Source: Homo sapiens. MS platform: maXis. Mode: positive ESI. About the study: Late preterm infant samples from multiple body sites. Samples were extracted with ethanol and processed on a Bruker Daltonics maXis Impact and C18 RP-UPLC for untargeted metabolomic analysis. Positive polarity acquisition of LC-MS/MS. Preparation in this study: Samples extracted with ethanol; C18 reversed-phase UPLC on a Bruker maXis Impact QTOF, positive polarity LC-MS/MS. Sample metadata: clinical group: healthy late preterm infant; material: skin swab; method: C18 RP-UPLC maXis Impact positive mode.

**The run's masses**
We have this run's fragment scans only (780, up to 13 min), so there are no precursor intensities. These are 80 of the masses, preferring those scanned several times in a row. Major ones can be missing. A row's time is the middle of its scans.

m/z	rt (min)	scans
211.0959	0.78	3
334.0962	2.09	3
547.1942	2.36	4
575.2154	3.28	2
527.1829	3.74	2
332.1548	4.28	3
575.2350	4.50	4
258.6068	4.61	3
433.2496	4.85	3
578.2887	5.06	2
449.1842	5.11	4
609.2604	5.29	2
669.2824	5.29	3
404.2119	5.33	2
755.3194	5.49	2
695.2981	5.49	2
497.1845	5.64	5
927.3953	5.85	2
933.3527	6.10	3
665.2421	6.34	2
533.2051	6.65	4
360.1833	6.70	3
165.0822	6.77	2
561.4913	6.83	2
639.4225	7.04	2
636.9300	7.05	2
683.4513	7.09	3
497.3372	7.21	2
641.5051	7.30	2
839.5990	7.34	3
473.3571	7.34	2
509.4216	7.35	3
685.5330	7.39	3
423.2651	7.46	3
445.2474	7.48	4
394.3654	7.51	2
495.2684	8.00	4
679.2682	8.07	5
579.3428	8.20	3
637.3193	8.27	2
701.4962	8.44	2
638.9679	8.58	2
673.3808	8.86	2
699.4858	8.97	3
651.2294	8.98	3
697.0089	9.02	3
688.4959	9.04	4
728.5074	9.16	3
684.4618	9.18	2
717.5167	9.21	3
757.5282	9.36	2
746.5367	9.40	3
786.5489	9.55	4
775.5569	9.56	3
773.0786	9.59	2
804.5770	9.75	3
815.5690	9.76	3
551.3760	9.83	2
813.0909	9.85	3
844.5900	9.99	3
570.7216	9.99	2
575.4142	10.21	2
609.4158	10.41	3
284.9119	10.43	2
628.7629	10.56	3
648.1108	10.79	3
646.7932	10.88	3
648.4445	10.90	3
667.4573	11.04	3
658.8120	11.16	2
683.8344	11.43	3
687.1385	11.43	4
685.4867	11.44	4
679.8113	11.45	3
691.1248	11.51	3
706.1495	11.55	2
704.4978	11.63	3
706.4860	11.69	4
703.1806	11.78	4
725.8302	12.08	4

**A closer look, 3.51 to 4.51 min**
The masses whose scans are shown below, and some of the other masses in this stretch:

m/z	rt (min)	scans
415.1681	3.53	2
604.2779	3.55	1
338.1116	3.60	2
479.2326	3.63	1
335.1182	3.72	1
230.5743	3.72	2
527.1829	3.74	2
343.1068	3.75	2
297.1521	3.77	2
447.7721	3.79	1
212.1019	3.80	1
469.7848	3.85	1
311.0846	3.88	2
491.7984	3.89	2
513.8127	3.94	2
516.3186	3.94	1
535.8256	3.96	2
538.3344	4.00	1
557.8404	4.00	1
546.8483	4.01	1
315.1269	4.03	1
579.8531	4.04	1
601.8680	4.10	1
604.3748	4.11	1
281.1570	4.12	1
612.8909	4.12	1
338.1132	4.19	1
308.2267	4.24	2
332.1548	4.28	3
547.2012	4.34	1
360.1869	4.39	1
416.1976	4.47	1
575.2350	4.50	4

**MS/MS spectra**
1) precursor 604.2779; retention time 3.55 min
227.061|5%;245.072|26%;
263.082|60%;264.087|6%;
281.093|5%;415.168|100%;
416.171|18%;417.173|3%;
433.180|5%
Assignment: Likely formula C30H39N5O7 ([M+Na]+, ion C30H39N5NaO7+). Another ion of the same compound would help confirm this. (p = 0.71)

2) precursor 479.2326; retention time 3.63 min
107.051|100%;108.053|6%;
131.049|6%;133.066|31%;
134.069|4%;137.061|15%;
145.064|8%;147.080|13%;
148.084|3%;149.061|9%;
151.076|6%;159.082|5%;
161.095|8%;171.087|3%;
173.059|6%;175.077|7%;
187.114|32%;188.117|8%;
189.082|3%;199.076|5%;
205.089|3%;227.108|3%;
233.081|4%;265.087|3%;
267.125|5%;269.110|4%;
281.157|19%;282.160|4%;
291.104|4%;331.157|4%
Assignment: Tentatively OCC1OC(OC(CCc2ccc(O)cc2)CC(O)CCc2ccc(O)cc2)C(O)C(O)C1O or a related isomer (C25H34O9, [M+H]+). (p = 0.58).
Peak formulas, by exact mass: 107.051 C7H7O+ | 131.049 C9H7O+ | 133.066 C9H9O+ | 137.061 C8H9O2+ | 145.064 C10H9O+ | 147.080 C10H11O+ | 149.061 C9H9O2+ | 151.076 C9H11O2+ | 159.082 C11H11O+ | 161.095 C11H13O+ | 173.059 C11H9O2+ | 175.077 C11H11O2+ | 187.114 C13H15O+ | 199.076 C13H11O2+ | 267.125 C14H19O5+

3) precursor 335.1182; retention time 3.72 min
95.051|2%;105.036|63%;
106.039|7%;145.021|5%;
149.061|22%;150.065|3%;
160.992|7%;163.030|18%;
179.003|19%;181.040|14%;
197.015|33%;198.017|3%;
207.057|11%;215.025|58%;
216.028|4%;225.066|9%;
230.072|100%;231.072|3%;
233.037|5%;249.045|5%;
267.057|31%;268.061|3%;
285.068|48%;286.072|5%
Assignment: Neutral losses: C5H8 to 267.057. Tentative formulas, best first: C15H19N4O3S+ 0.47.

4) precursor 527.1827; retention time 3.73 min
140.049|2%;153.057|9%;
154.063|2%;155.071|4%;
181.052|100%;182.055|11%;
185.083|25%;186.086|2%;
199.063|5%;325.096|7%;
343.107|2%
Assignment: Tentatively COc1cc(C(=O)OCC2OC(Oc3cc(OC)c(OC)c(OC)c3)C(O)C(O)C2O)cc(OC)c1O or a related isomer (C24H30O13, [M+H]+). (p = 0.53).
Peak formulas, by exact mass: 153.057 C8H9O3+ | 181.052 C9H9O4+ | 185.083 C9H13O4+ | 199.063 C9H11O5+ | 325.096 C15H17O8+
Chance of each structure for C24H30O13 [M+H]+: COc1cc(C(=O)OCC2OC(Oc3cc(OC)c(OC)c(OC)c3)C(O)C(O)C2O)cc(OC)c1O: 12% | COc1cc(OC)c(OC2OC(COC(=O)c3cc(OC)c(O)c(OC)c3)C(O)C(O)C2O)c(OC)c1 (in silico): 4% | something else: 84%

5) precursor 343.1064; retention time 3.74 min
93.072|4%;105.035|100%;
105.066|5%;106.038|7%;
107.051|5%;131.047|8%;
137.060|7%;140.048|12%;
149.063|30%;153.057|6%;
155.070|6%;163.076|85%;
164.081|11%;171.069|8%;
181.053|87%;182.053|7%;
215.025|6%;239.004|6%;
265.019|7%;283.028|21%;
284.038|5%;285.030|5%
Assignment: Likely formula C15H20O10 ([M+H-H2O]+, ion C15H19O9+). This scan alone may not settle the call. (p = 0.76).
Peak formulas, by exact mass: 93.072 C7H9+ | 105.035 C7H5O+ | 137.060 C8H9O2+ | 153.057 C8H9O3+ | 155.070 C8H11O3+ | 163.076 C10H11O2+
Chance of each structure: COc1cc(C(=O)OCC2OC(O)C(O)C(O)C2O)cc(OC)c1O as [M+H-H2O]+: 49% | Benzoic acid + 1O, 2MeO, O-Hex, COc1cc(C(=O)OC2OC(CO)C(O)C(O)C2O)cc(OC)c1O as [M+H-H2O]+: 8% | COc1cc2cc(OC)c1OC1OC(COC2=O)C(O)C(O)C1O as [M+H]+: 3% | something else: 40%

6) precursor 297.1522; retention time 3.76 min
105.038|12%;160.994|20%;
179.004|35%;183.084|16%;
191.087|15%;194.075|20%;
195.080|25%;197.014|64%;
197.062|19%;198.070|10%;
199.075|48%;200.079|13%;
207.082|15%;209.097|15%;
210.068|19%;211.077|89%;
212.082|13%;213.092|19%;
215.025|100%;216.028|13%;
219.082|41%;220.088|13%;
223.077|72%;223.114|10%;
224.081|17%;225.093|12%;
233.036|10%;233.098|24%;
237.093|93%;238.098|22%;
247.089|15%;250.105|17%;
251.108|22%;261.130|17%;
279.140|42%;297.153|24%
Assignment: Likely formula C19H20O3 ([M+H]+, ion C19H21O3+). (p = 0.92).
Peak formulas, by exact mass: 191.087 C15H11+ | 195.080 C14H11O+ | 197.062 C13H9O2+ | 199.075 C13H11O2+ | 207.082 C15H11O+ | 209.097 C15H13O+ | 211.077 C14H11O2+ | 213.092 C14H13O2+ | 219.082 C16H11O+ | 223.077 C15H11O2+ | 223.114 C16H15O+ | 225.093 C15H13O2+ | 233.098 C17H13O+ | 237.093 C16H13O2+ | 251.108 C17H15O2+ | 261.130 C19H17O+ | 279.140 C19H19O2+
Chance of each structure: acerogenin E, O=C1CCCCc2ccc(O)c(c2)-c2cc(ccc2O)CC1 as [M+H]+: 9% | Oc1ccc2cc1-c1cc(ccc1O)CCC(O)CC(O)CC2 as [M+H-H2O]+: 4% | something else: 87%

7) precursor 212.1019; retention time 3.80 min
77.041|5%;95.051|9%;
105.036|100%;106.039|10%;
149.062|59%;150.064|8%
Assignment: Tentative composition C11H15O4+. What was isolated is the M+1 isotope of that ion.

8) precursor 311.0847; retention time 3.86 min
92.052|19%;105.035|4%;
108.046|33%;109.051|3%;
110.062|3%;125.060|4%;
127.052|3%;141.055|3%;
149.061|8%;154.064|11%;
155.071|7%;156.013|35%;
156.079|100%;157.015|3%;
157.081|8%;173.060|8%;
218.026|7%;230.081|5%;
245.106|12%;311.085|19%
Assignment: Tentatively Sulfadimethoxine, COc1cc(NS(=O)(=O)c2ccc(N)cc2)nc(OC)n1 or a related isomer (C12H14N4O4S, [M+H]+). This scan alone may not settle the call. (p = 0.62).
Peak formulas, by exact mass: 92.052 C3H10NS+ | 149.061 C9H9O2+ | 155.071 C8H11O3+ | 156.013 C6H6NO2S+ | 245.106 C12H13N4O2+ | 311.085 C12H15N4O4S+ (precursor)
Chance of each structure for C12H14N4O4S [M+H]+: Sulfadimethoxine, COc1cc(NS(=O)(=O)c2ccc(N)cc2)nc(OC)n1: 24% | Sulfadoxine, COc1ncnc(NS(=O)(=O)c2ccc(N)cc2)c1OC: 7% | sulphamoprine, COc1cc(OC)nc(NS(=O)(=O)c2ccc(N)cc2)n1: 3% | something else: 66%

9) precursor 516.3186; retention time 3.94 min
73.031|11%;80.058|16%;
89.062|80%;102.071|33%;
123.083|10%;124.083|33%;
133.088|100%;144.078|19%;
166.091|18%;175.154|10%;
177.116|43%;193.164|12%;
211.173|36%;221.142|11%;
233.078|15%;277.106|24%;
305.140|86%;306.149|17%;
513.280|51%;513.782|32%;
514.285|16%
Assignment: Tentative composition C26H46NO9+. This scan alone may not settle the call.

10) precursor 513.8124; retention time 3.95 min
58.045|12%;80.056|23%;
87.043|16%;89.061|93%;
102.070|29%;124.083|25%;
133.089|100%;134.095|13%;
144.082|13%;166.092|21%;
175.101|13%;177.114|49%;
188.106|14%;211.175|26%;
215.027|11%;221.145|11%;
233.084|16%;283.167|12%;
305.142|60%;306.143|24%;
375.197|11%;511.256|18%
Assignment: By mass alone: 89.061 C4H9O2+, 87.043 C4H7O2+.

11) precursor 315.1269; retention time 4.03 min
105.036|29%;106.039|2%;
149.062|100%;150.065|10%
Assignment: Tentative composition C18H19O5+. This scan alone may not settle the call. Much of the strong signal is not assigned to this ion.

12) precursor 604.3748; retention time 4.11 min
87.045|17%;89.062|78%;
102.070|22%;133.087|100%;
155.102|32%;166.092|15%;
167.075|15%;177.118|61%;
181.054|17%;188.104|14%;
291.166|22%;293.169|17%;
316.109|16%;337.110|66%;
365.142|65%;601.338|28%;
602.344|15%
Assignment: By mass alone: 89.062 C4H9O2+, 87.045 C4H7O2+.

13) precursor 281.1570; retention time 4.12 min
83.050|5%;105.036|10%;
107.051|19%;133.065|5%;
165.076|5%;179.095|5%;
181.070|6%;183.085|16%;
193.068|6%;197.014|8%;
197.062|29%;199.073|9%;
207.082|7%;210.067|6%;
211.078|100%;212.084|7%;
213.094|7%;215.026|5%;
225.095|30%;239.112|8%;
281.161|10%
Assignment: Tentative composition C19H21O2+. This scan alone may not settle the call. (p = 0.70).
Peak formulas, by exact mass: 83.050 C5H7O+ | 105.036 C7H5O+ | 107.051 C7H7O+ | 133.065 C9H9O+ | 197.062 C13H9O2+ | 207.082 C15H11O+ | 211.078 C14H11O2+ | 213.094 C14H13O2+
Chance of each structure for C19H20O2 [M+H]+: 4-O-Methylhonokiol, C=CCc1ccc(O)c(-c2ccc(OC)c(CC=C)c2)c1: 12% | 4-(4-methoxy-2-prop-2-enylphenyl)-2-prop-2-enylphenol, C=CCc1cc(-c2ccc(OC)cc2CC=C)ccc1O: 4% | something else: 84%

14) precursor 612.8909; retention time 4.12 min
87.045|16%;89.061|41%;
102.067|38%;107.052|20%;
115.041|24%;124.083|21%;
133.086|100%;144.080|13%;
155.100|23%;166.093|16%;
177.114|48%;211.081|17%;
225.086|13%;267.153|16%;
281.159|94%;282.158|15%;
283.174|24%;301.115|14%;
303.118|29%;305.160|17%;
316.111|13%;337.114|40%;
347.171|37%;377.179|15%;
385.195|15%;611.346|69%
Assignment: By mass alone: 89.061 C4H9O2+, 87.045 C4H7O2+.

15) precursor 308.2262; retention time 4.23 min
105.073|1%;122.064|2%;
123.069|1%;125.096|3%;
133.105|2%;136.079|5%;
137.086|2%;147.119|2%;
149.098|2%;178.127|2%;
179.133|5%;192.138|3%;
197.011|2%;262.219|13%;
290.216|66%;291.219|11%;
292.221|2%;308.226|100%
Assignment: Ion formula C18H30NO3+; adduct and structure open. This scan alone may not settle the call.

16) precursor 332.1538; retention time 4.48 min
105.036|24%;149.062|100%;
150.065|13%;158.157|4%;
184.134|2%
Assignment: Ion formula C18H22NO5+; adduct and structure open. This scan alone may not settle the call. Much of the strong signal is not assigned to this ion.

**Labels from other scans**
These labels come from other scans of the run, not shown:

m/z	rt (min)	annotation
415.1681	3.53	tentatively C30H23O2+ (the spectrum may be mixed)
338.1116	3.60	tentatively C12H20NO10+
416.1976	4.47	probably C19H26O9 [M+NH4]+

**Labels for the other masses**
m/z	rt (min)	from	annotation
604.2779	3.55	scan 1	probably C30H39N5O7 [M+Na]+
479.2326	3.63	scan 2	tentatively OCC1OC(OC(CCc2ccc(O)cc2)CC(O)CCc2ccc(O)cc2)C(O)C(O)C1O or an isomer, C25H34O9 [M+H]+
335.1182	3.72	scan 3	unknown
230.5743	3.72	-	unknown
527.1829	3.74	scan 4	tentatively COc1cc(C(=O)OCC2OC(Oc3cc(OC)c(OC)c(OC)c3)C(O)C(O)C2O)cc(OC)c1O or an isomer, C24H30O13 [M+H]+
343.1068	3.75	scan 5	probably C15H20O10 [M+H-H2O]+
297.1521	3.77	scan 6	probably C19H20O3 [M+H]+
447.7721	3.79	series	likely a PEG-type polymer or detergent, one of a series with steps of C2H4O
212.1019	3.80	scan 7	perhaps an isotope peak of C11H15O4+
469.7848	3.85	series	likely a PEG-type polymer or detergent, one of a series with steps of C2H4O
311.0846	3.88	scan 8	tentatively Sulfadimethoxine or an isomer, C12H14N4O4S [M+H]+, often an added standard
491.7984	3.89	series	likely a PEG-type polymer or detergent, one of a series with steps of C2H4O
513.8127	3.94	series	likely a PEG-type polymer or detergent, one of a series with steps of C2H4O
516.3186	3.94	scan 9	tentatively C26H46NO9+
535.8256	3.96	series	likely a PEG-type polymer or detergent, one of a series with steps of C2H4O
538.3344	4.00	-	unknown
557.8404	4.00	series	likely a PEG-type polymer or detergent, one of a series with steps of C2H4O
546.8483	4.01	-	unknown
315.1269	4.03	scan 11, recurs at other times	tentatively C18H19O5+ (the spectrum may be mixed) (perhaps background, or a peak's tail)
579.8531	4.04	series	likely a PEG-type polymer or detergent, one of a series with steps of C2H4O
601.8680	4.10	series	likely a PEG-type polymer or detergent, one of a series with steps of C2H4O
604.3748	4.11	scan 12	unknown
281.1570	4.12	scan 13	tentatively C19H21O2+
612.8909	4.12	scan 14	unknown
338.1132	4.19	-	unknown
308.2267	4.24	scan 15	probably C18H30NO3+
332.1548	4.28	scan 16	probably C18H22NO5+ (the spectrum may be mixed)
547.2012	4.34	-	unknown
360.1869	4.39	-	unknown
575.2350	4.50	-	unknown